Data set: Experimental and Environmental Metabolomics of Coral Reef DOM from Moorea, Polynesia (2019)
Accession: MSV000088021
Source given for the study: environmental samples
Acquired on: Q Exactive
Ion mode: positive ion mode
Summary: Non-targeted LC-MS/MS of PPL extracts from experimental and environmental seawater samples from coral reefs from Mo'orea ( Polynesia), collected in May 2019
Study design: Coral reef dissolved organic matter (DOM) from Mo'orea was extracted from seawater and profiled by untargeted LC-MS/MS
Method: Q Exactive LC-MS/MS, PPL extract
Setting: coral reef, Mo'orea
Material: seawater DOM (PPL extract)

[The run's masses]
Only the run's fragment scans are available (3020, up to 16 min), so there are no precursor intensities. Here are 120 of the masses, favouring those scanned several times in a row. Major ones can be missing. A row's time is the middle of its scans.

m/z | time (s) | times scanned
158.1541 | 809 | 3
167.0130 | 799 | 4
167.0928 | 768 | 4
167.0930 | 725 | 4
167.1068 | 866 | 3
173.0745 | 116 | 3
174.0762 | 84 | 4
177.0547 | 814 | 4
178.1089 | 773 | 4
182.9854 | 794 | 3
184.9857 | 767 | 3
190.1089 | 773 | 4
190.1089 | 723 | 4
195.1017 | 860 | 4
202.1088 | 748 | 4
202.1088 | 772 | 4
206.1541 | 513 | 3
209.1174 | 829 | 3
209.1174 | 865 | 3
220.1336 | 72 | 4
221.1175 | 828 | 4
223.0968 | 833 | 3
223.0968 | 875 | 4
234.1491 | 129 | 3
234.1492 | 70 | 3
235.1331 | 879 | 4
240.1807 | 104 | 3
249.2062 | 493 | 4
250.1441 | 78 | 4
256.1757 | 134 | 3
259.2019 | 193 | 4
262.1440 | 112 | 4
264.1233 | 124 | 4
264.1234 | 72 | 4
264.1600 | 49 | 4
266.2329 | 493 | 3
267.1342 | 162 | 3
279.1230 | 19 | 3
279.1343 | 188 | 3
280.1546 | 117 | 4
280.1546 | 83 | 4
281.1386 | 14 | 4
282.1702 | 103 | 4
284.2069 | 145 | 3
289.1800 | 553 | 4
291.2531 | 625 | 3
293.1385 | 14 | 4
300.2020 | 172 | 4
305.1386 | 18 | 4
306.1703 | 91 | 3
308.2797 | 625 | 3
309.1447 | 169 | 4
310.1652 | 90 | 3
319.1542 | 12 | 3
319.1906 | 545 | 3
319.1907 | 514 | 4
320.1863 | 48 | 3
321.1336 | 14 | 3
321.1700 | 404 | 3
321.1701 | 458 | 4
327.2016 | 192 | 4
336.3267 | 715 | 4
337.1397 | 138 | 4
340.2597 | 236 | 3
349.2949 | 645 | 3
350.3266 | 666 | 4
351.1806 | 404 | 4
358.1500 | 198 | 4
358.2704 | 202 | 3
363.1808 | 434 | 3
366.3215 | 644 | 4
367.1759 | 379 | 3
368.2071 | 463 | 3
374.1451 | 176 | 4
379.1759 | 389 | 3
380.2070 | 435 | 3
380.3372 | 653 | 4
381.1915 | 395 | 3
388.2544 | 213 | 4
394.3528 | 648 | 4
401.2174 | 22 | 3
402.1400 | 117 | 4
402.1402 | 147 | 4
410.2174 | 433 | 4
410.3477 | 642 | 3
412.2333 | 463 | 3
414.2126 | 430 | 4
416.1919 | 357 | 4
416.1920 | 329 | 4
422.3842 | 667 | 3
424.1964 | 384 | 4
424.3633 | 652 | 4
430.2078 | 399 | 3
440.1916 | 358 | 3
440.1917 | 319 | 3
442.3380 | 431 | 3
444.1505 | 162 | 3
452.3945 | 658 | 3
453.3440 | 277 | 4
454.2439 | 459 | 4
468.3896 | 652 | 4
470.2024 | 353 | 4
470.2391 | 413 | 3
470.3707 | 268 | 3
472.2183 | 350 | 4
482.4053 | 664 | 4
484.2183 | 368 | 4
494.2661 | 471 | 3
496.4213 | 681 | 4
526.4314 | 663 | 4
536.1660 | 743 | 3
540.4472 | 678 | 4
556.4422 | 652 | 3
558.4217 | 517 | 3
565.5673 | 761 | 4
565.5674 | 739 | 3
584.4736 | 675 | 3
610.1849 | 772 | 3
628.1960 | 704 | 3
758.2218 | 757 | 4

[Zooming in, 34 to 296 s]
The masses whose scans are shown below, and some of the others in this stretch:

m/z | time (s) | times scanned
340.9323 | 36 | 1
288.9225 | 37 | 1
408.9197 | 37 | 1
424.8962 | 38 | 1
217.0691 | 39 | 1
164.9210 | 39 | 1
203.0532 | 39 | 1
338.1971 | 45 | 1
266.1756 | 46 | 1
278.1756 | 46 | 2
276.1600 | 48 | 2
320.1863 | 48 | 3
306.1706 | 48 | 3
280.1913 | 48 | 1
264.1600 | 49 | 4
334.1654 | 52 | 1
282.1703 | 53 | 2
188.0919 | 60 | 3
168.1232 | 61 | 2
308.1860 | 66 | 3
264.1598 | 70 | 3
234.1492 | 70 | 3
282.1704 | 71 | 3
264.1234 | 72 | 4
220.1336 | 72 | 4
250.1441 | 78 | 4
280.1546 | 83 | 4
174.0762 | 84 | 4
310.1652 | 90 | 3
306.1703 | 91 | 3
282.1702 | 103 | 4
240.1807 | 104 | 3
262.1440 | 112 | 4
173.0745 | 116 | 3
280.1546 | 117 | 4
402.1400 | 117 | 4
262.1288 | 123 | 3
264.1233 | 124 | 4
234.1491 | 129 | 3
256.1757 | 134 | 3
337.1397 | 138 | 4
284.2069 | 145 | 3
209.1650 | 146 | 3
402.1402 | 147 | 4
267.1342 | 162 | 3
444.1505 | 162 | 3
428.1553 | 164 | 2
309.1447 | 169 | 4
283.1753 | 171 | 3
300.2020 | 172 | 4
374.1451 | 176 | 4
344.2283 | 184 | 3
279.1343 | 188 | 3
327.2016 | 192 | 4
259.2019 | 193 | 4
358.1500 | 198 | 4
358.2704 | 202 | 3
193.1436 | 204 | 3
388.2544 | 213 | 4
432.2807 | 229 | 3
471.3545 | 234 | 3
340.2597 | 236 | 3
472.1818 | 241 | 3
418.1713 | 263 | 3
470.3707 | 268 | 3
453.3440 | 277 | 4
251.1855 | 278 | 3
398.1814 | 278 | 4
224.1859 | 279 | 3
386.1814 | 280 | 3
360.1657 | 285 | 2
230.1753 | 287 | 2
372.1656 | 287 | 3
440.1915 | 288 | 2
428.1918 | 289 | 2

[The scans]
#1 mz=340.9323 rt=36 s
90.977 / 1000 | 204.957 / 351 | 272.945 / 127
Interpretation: Reads as inorganic or metal-containing ion. Confidence 0.80.

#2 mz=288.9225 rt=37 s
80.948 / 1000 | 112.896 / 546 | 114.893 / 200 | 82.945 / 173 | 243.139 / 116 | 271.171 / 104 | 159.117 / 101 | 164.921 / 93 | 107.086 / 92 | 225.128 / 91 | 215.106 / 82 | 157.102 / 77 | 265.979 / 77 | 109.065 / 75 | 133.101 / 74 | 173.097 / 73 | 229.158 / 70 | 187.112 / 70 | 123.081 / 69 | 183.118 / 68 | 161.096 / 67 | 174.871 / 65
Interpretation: Reads as inorganic or metal-containing ion. A better scan would help confirm this. Confidence 0.78.

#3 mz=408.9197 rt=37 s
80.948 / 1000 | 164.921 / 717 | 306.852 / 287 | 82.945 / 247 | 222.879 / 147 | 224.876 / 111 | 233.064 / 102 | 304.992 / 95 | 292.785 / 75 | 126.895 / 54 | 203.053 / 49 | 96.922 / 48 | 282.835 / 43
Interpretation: Reads as inorganic or metal-containing ion. Confidence 0.80.

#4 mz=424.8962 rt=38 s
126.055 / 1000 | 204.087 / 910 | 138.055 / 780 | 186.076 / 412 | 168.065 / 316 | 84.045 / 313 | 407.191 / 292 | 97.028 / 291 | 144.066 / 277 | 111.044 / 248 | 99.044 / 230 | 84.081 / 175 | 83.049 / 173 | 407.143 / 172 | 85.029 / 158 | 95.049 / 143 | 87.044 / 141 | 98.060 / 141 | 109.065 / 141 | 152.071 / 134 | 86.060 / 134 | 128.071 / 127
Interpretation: Reads as inorganic or metal-containing ion. A better scan would help confirm this. Confidence 0.76.

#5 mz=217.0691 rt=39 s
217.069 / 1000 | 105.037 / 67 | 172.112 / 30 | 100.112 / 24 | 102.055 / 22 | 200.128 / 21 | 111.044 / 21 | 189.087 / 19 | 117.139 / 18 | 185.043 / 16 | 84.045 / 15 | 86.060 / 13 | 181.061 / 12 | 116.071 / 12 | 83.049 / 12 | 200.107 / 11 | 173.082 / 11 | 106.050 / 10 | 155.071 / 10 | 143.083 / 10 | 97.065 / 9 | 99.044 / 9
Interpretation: Tentative composition C7H14NaO6+. A better scan would help confirm this.

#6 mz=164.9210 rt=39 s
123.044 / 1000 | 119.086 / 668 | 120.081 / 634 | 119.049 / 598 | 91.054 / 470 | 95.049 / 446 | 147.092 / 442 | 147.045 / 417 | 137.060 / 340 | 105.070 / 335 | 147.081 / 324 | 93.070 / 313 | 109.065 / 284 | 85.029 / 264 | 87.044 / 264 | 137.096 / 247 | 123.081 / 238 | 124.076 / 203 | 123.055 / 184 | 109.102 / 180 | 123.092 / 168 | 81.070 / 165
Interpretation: No formula scored well. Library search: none.

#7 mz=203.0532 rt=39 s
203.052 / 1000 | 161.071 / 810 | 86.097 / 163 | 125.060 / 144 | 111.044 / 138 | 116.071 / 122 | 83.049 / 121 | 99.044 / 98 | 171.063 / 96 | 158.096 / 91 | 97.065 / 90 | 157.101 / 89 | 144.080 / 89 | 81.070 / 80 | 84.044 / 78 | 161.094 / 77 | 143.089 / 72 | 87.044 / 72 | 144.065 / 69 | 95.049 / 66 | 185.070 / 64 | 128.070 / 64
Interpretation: By mass alone: 125.060 C7H9O2+, 111.044 C6H7O2+, 99.044 C5H7O2+, 97.065 C6H9O+, 95.049 C6H7O+, 87.044 C4H7O2+, 84.044 C4H6NO+. No formula scored well. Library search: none.

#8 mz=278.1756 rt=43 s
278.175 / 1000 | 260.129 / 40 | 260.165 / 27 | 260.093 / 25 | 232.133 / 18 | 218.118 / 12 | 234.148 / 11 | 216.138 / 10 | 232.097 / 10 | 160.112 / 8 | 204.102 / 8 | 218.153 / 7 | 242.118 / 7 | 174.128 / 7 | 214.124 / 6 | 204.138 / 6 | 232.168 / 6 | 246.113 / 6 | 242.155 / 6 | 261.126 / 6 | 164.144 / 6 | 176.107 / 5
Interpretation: Tentative composition C16H24NO3+. Confidence 0.85.
Peaks: 278.175 = precursor; 260.165 = C16H22NO2+ loss of H2O; 242.155 = C16H20NO+ loss of 2 H2O; 232.133 = C14H18NO2+ loss of C2H6O; 218.118 = C13H16NO2+ loss of C3H8O; 216.138 = C14H18NO+ loss of C2H6O2; 214.124 = C14H16NO+; 204.138 = C13H18NO+ loss of C3H6O2; 204.102 = C12H14NO2+ loss of C4H10O; 176.107 = C11H14NO+; 174.128 = C12H16N+; 164.144 = C11H18N+; 160.112 = C11H14N+

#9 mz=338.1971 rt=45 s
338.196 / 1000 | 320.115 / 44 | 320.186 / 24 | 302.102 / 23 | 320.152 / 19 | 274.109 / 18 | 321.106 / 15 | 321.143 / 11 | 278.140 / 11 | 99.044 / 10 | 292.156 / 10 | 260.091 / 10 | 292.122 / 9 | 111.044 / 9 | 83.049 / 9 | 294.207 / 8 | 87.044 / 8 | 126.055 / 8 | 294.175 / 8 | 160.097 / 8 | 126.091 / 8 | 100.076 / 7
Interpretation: Tentative composition C18H28NO5+. A better scan would help confirm this. Confidence 0.83.
Peaks: 338.196 = precursor; 320.186 = C18H26NO4+ loss of H2O; 294.207 = C17H28NO3+ loss of CO2; 160.097 = C7H14NO3+; 126.091 = C7H12NO+; 126.055 = C6H8NO2+; 111.044 = C6H7O2+; 100.076 = C5H10NO+; 99.044 = C5H7O2+; 87.044 = C4H7O2+; 83.049 = C5H7O+
Chance of each structure for C18H27NO5 [M+H]+: Propanidid, CCCOC(=O)Cc1ccc(OCC(=O)N(CC)CC)c(OC)c1: 0.17; something else: 0.83

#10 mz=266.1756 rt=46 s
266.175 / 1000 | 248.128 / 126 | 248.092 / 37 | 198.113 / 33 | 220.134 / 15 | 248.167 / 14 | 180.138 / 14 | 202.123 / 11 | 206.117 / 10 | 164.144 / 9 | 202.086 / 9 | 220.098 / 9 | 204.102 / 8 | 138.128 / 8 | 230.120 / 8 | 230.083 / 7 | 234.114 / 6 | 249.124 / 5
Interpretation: The ion is C15H24NO3+. A better scan would help confirm this.

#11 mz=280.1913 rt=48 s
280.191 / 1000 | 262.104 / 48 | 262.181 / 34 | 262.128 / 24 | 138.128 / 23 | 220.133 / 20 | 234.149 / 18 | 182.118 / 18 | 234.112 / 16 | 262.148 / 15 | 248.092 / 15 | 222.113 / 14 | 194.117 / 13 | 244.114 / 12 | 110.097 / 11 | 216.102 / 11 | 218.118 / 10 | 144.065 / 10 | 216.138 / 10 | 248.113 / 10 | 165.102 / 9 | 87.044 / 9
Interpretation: Tentative composition C16H26NO3+. A better scan would help confirm this. Confidence 0.79.
Peaks: 280.191 = precursor; 262.181 = C16H24NO2+ loss of H2O; 234.149 = C14H20NO2+ loss of C2H6O; 222.113 = C12H16NO3+ loss of C4H10; 220.133 = C13H18NO2+ loss of C3H8O; 218.118 = C13H16NO2+; 216.138 = C14H18NO+; 194.117 = C11H16NO2+ loss of C5H10O; 182.118 = C10H16NO2+ loss of C6H10O; 144.065 = C6H10NO3+; 138.128 = C9H16N+; 110.097 = C7H12N+; 87.044 = C4H7O2+

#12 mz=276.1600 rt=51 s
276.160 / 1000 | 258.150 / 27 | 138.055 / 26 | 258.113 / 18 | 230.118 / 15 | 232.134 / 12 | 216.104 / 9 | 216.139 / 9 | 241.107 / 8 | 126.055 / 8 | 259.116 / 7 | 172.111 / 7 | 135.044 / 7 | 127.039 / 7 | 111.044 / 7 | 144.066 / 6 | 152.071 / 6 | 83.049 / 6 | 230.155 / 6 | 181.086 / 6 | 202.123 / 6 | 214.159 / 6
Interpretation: Ion C16H22NO3+, likely [M+H]+ of C16H21NO3; structure open. Confidence 0.71.
Peaks: 276.160 = precursor; 258.150 = C16H20NO2+ loss of H2O; 232.134 = C14H18NO2+ loss of C2H4O; 230.155 = C15H20NO+ loss of CH2O2; 230.118 = C14H16NO2+ loss of C2H6O; 216.139 = C14H18NO+ loss of C2H4O2; 214.159 = C15H20N+ loss of CH2O3; 202.123 = C13H16NO+ loss of C3H6O2; 181.086 = C10H13O3+ loss of C6H9N; 152.071 = C8H10NO2+; 144.066 = C6H10NO3+; 138.055 = C7H8NO2+; 135.044 = C8H7O2+; 127.039 = C6H7O3+; 126.055 = C6H8NO2+; 111.044 = C6H7O2+; 83.049 = C5H7O+
Chance of each structure for C16H21NO3 [M+H]+: Annotine, CC12CC34C5CCCN3CC=CC4(O)C1CC5OC2=O: 0.19; O=C1CC2=C(CCCN3CCC4=CCC(O)CC423)CO1: 0.19; Annotinine, CC1CC23C4CCCN2CC2OC2C13C1CC4OC1=O: 0.07; something else: 0.55

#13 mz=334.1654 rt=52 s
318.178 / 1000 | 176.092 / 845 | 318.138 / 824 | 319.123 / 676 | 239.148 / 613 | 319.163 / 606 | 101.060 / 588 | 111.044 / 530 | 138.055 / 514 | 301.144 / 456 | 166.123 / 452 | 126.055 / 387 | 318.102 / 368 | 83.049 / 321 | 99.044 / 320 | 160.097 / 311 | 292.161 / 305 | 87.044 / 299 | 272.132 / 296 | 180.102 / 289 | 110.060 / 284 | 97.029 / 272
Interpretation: Tentative composition C18H24NO5+. Confidence 0.57.
Peaks: 180.102 = C10H14NO2+; 176.092 = C7H14NO4+; 166.123 = C10H16NO+; 160.097 = C7H14NO3+; 138.055 = C7H8NO2+; 126.055 = C6H8NO2+; 111.044 = C6H7O2+; 110.060 = C6H8NO+; 101.060 = C5H9O2+; 99.044 = C5H7O2+; 97.029 = C5H5O2+; 87.044 = C4H7O2+; 83.049 = C5H7O+
Chance of each structure for C18H25NO6 [M+H-H2O]+: CC(=O)NC1C(OCc2ccccc2)OC2COC(C)(C)OC2C1O: 0.13; something else: 0.87

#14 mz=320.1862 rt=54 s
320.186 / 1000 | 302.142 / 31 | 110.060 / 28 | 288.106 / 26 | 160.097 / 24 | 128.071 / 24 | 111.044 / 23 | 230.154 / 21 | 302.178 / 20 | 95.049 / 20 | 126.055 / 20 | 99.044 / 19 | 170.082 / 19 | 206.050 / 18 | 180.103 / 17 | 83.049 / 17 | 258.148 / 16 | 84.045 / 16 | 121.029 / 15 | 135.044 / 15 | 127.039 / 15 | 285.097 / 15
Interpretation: Tentative composition C18H26NO4+. Confidence 0.57.
Peaks: 320.186 = precursor; 230.154 = C15H20NO+ loss of C3H6O3; 180.103 = C10H14NO2+; 170.082 = C8H12NO3+; 160.097 = C7H14NO3+; 135.044 = C8H7O2+; 128.071 = C6H10NO2+; 127.039 = C6H7O3+; 126.055 = C6H8NO2+; 121.029 = C7H5O2+; 111.044 = C6H7O2+; 110.060 = C6H8NO+; 99.044 = C5H7O2+; 95.049 = C6H7O+; 84.045 = C4H6NO+; 83.049 = C5H7O+

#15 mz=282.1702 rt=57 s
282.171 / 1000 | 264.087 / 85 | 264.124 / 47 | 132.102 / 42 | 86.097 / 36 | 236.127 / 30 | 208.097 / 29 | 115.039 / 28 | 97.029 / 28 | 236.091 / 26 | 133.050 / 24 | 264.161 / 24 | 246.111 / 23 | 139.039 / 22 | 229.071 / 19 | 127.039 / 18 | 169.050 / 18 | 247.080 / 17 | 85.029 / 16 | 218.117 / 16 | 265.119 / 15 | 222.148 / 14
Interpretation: The ion is C15H24NO4+. Confidence 0.98.
Peaks: 282.171 = precursor; 264.161 = C15H22NO3+ loss of H2O; 222.148 = C13H20NO2+ loss of C2H4O2; 218.117 = C13H16NO2+; 208.097 = C11H14NO3+ loss of C4H10O; 169.050 = C8H9O4+; 139.039 = C7H7O3+; 133.050 = C5H9O4+; 132.102 = C6H14NO2+; 127.039 = C6H7O3+; 115.039 = C5H7O3+; 97.029 = C5H5O2+; 86.097 = C5H12N+; 85.029 = C4H5O2+

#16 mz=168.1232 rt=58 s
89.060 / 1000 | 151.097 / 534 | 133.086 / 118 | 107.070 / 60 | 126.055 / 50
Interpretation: [M+NH4]+ of C6H14O4, probably Triethylene glycol, OCCOCCOCCO. Confidence 0.81. Likely class: Organooxygen compounds.
Peaks: 151.097 = C6H15O4+ loss of NH3; 133.086 = C6H13O3+ loss of H2O + NH3; 107.070 = C4H11O3+ (piece *OCCOCCO); 89.060 = C4H9O2+ (piece *CCOCCO)
Chance of each structure for C6H14O4 [M+NH4]+: Triethylene glycol, OCCOCCOCCO: 0.81; something else: 0.19

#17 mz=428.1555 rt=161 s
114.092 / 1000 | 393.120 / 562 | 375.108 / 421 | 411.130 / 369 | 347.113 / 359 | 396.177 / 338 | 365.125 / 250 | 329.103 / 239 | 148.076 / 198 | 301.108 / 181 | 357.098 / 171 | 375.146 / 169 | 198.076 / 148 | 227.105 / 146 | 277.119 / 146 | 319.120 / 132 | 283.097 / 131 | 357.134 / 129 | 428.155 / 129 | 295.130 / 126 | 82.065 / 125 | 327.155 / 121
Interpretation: The ion is C19H26NO10+. Confidence 1.00.
Peaks: 428.155 = precursor; 411.130 = C19H23O10+ loss of NH3; 375.108 = C19H19O8+ loss of 2 H2O + NH3; 357.098 = C19H17O7+; 347.113 = C18H19O7+; 329.103 = C18H17O6+; 301.108 = C17H17O5+; 283.097 = C17H15O4+; 198.076 = C9H12NO4+

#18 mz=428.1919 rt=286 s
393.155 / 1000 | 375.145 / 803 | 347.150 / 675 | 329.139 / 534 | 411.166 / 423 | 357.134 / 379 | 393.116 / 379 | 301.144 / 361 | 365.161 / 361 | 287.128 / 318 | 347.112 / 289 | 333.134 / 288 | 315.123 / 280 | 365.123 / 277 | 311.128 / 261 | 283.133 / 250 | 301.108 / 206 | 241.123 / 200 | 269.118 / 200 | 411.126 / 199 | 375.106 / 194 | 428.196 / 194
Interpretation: Ion C20H30NO9+, likely [M+NH4]+ of C20H26O9; structure open. Confidence 0.99.
Peaks: 428.196 = precursor; 411.166 = C20H27O9+ loss of NH3; 393.155 = C20H25O8+ loss of H2O + NH3; 375.145 = C20H23O7+ loss of 2 H2O + NH3; 365.161 = C19H25O7+ loss of CH5NO2; 365.123 = C18H21O8+; 357.134 = C20H21O6+; 347.150 = C19H23O6+; 347.112 = C18H19O7+; 333.134 = C18H21O6+; 329.139 = C19H21O5+; 315.123 = C18H19O5+; 311.128 = C19H19O4+; 301.144 = C18H21O4+; 301.108 = C17H17O5+; 287.128 = C17H19O4+; 283.133 = C18H19O3+; 269.118 = C17H17O3+

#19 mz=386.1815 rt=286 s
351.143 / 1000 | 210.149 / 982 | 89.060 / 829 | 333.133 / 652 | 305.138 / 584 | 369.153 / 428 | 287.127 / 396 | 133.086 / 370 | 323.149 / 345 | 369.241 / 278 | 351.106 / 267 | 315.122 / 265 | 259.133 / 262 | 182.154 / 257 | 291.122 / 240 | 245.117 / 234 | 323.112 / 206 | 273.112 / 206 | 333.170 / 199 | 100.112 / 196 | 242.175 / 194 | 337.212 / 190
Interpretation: The ion is C18H28NO8+. Confidence 1.00.
Peaks: 351.143 = C18H23O7+ loss of H2O + NH3; 323.149 = C17H23O6+ loss of CH5NO2; 291.122 = C16H19O5+; 287.127 = C17H19O4+; 273.112 = C16H17O4+; 259.133 = C16H19O3+; 245.117 = C15H17O3+; 242.175 = C13H24NO3+; 210.149 = C12H20NO2+; 182.154 = C11H20NO+; 133.086 = C6H13O3+; 89.060 = C4H9O2+

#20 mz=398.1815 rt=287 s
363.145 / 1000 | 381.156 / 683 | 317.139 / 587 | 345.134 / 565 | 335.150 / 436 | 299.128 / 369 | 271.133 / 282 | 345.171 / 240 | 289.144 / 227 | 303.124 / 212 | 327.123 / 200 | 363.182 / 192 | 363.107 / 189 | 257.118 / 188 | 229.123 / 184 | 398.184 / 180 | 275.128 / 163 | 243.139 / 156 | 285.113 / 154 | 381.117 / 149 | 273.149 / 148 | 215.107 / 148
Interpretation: The ion is C19H28NO8+. Confidence 1.00.
Peaks: 398.184 = precursor; 381.156 = C19H25O8+ loss of NH3; 363.145 = C19H23O7+ loss of H2O + NH3; 345.134 = C19H21O6+ loss of 2 H2O + NH3; 335.150 = C18H23O6+ loss of CH5NO2; 327.123 = C19H19O5+; 317.139 = C18H21O5+; 303.124 = C17H19O5+; 299.128 = C18H19O4+; 289.144 = C17H21O4+; 285.113 = C17H17O4+; 275.128 = C16H19O4+; 273.149 = C17H21O3+; 271.133 = C17H19O3+; 257.118 = C16H17O3+; 243.139 = C16H19O2+; 229.123 = C15H17O2+; 215.107 = C14H15O2+

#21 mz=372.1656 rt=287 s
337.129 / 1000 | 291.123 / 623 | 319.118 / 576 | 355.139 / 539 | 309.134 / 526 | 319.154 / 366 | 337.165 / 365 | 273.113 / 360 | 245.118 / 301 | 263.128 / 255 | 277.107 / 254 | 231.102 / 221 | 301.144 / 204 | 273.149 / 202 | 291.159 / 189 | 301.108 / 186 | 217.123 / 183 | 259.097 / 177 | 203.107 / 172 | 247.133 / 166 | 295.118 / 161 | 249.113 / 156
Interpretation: Ion C17H26NO8+, likely [M+NH4]+ of C17H22O8; structure open. Confidence 0.97.
Peaks: 355.139 = C17H23O8+ loss of NH3; 337.129 = C17H21O7+ loss of H2O + NH3; 319.118 = C17H19O6+ loss of 2 H2O + NH3; 309.134 = C16H21O6+ loss of CH5NO2; 301.108 = C17H17O5+; 295.118 = C15H19O6+ loss of C2H7NO2; 291.123 = C16H19O5+; 277.107 = C15H17O5+; 273.113 = C16H17O4+; 263.128 = C15H19O4+; 259.097 = C15H15O4+; 249.113 = C14H17O4+; 247.133 = C15H19O3+; 245.118 = C15H17O3+; 231.102 = C14H15O3+; 217.123 = C14H17O2+; 203.107 = C13H15O2+

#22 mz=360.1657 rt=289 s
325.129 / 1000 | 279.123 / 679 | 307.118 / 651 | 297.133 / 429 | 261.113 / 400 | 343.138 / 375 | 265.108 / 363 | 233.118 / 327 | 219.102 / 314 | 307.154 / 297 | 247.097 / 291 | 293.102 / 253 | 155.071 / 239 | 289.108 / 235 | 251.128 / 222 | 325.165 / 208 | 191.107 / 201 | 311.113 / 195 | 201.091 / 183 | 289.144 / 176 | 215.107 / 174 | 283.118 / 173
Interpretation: Ion C16H26NO8+, likely [M+NH4]+ of C16H22O8; structure open. Confidence 0.98.
Peaks: 343.138 = C16H23O8+ loss of NH3; 325.129 = C16H21O7+ loss of H2O + NH3; 311.113 = C15H19O7+; 307.118 = C16H19O6+ loss of 2 H2O + NH3; 297.133 = C15H21O6+ loss of CH5NO2; 293.102 = C15H17O6+; 289.108 = C16H17O5+; 283.118 = C14H19O6+ loss of C2H7NO2; 279.123 = C15H19O5+; 265.108 = C14H17O5+; 261.113 = C15H17O4+; 251.128 = C14H19O4+; 247.097 = C14H15O4+; 233.118 = C14H17O3+; 219.102 = C13H15O3+; 215.107 = C14H15O2+; 201.091 = C13H13O2+; 191.107 = C12H15O2+; 155.071 = C8H11O3+

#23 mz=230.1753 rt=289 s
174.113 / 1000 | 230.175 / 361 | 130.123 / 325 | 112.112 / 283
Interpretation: The ion is C12H24NO3+. Confidence 1.00. Likely class: Piperidines.
Peaks: 230.175 = precursor; 174.113 = C8H16NO3+ loss of C4H8; 130.123 = C7H16NO+; 112.112 = C7H14N+

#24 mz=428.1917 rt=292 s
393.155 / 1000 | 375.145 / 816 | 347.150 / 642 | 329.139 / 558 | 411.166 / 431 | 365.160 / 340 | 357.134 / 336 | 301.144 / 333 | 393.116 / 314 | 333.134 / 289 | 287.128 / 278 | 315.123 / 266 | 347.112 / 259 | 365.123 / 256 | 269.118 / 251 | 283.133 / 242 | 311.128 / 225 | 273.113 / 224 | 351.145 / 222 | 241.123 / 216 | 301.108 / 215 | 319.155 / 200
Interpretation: Ion C20H30NO9+, likely [M+NH4]+ of C20H26O9; structure open. Confidence 0.98.
Peaks: 411.166 = C20H27O9+ loss of NH3; 393.155 = C20H25O8+ loss of H2O + NH3; 375.145 = C20H23O7+ loss of 2 H2O + NH3; 365.160 = C19H25O7+ loss of CH5NO2; 365.123 = C18H21O8+; 357.134 = C20H21O6+; 351.145 = C18H23O7+ loss of C2H7NO2; 347.150 = C19H23O6+; 347.112 = C18H19O7+; 333.134 = C18H21O6+; 329.139 = C19H21O5+; 319.155 = C18H23O5+; 315.123 = C18H19O5+; 311.128 = C19H19O4+; 301.144 = C18H21O4+; 301.108 = C17H17O5+; 287.128 = C17H19O4+; 283.133 = C18H19O3+; 269.118 = C17H17O3+

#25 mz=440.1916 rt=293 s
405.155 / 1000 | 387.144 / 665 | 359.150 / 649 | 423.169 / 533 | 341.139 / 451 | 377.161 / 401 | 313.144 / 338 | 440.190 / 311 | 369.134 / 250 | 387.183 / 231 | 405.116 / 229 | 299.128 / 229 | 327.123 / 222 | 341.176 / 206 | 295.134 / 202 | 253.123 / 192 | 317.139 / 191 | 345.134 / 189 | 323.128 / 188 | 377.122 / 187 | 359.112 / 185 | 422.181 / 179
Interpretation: Ion C21H30NO9+, likely [M+NH4]+ of C21H26O9; structure open. Confidence 0.96.
Peaks: 440.190 = precursor; 422.181 = C21H28NO8+ loss of H2O; 405.155 = C21H25O8+ loss of H2O + NH3; 387.144 = C21H23O7+ loss of 2 H2O + NH3; 377.161 = C20H25O7+ loss of CH5NO2; 377.122 = C19H21O8+; 369.134 = C21H21O6+; 359.150 = C20H23O6+; 359.112 = C19H19O7+; 345.134 = C19H21O6+; 341.139 = C20H21O5+; 327.123 = C19H19O5+; 323.128 = C20H19O4+; 317.139 = C18H21O5+; 313.144 = C19H21O4+; 299.128 = C18H19O4+; 295.134 = C19H19O3+

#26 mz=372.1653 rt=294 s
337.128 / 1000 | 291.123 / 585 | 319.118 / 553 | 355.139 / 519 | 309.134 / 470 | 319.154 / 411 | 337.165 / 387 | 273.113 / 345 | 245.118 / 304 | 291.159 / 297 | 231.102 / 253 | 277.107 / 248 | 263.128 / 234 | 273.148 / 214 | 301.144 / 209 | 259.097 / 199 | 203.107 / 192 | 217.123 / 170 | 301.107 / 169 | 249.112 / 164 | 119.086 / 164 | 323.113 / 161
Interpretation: Ion C17H26NO8+, likely [M+NH4]+ of C17H22O8; structure open. Confidence 0.97.
Peaks: 355.139 = C17H23O8+ loss of NH3; 337.128 = C17H21O7+ loss of H2O + NH3; 323.113 = C16H19O7+; 319.118 = C17H19O6+ loss of 2 H2O + NH3; 309.134 = C16H21O6+ loss of CH5NO2; 301.107 = C17H17O5+; 291.123 = C16H19O5+; 277.107 = C15H17O5+; 273.113 = C16H17O4+; 263.128 = C15H19O4+; 259.097 = C15H15O4+; 249.112 = C14H17O4+; 245.118 = C15H17O3+; 231.102 = C14H15O3+; 217.123 = C14H17O2+; 203.107 = C13H15O2+; 119.086 = C9H11+

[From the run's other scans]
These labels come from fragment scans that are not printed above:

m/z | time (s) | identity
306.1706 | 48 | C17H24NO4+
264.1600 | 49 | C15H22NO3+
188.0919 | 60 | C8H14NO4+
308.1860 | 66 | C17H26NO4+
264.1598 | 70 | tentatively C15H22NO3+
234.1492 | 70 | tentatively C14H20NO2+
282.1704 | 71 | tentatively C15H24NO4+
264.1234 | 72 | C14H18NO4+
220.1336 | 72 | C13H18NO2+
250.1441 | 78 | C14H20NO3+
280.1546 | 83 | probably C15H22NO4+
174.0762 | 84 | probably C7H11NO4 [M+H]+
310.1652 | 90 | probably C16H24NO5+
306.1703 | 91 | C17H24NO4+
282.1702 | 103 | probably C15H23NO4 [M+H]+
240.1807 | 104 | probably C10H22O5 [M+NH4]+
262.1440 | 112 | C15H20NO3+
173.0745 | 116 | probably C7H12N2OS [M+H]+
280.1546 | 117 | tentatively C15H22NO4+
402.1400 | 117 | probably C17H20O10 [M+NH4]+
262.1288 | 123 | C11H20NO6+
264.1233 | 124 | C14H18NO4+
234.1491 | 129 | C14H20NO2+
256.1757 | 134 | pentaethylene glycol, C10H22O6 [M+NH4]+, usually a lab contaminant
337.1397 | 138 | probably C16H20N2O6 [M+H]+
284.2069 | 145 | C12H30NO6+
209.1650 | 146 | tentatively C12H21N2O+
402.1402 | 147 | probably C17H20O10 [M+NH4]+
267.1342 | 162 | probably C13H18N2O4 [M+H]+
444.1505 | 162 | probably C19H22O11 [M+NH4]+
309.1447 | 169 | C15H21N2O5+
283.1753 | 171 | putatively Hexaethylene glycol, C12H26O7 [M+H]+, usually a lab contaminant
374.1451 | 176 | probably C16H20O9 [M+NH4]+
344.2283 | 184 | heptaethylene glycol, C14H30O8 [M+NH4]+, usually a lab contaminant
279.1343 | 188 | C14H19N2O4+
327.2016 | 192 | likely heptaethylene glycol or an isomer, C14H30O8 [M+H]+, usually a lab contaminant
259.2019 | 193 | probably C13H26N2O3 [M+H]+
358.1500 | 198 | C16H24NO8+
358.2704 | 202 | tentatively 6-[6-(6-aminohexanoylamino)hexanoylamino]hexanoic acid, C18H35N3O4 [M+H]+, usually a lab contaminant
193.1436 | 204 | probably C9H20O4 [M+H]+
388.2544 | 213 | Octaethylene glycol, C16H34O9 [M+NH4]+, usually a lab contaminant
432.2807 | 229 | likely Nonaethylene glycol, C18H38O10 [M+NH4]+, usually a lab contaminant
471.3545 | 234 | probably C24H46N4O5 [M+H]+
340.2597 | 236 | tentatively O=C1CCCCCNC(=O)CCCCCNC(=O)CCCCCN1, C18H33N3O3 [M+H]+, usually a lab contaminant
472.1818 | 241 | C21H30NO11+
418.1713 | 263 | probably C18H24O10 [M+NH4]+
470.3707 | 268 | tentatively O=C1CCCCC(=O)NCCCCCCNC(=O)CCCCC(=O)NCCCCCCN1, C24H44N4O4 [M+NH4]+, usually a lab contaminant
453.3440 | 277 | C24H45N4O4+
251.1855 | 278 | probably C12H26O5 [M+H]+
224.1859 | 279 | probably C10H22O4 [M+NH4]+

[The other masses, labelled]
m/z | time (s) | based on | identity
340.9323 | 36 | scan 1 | probably an inorganic or metal-containing ion
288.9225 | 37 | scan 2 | probably an inorganic or metal-containing ion
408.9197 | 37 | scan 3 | probably an inorganic or metal-containing ion
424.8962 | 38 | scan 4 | probably an inorganic or metal-containing ion
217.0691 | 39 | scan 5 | tentatively C7H14NaO6+
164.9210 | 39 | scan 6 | unlabelled
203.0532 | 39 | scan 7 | unlabelled
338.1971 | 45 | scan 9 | tentatively C18H28NO5+
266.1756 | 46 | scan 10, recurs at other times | probably C15H24NO3+ (perhaps background, or a peak's tail)
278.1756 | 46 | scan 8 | tentatively C16H24NO3+
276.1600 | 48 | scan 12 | probably C16H21NO3 [M+H]+
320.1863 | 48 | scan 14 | tentatively C18H26NO4+
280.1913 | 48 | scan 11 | tentatively C16H26NO3+
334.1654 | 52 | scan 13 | tentatively C18H24NO5+
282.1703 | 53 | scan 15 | C15H24NO4+
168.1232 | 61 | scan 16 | likely Triethylene glycol, C6H14O4 [M+NH4]+, usually a lab contaminant
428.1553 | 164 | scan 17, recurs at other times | C19H26NO10+ (perhaps background, or a peak's tail)
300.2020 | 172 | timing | probably [M+NH4]+ of the molecule that gives 283.1753 (putatively Hexaethylene glycol), usually a lab contaminant
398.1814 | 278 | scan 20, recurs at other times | C19H28NO8+ (perhaps background, or a peak's tail)
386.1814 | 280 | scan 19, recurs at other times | C18H28NO8+ (perhaps background, or a peak's tail)
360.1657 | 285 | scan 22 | probably C16H22O8 [M+NH4]+
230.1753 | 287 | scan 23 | C12H24NO3+
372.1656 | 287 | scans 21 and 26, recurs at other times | probably C17H22O8 [M+NH4]+ (perhaps background, or a peak's tail)
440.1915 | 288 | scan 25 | probably C21H26O9 [M+NH4]+
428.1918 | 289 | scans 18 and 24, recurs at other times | probably C20H26O9 [M+NH4]+ (perhaps background, or a peak's tail)

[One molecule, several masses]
- At 171 s, 2 masses probably come from one molecule, putatively Hexaethylene glycol (C12H26O7), usually a lab contaminant: 283.1753 [M+H]+ and 300.2020 [M+NH4]+.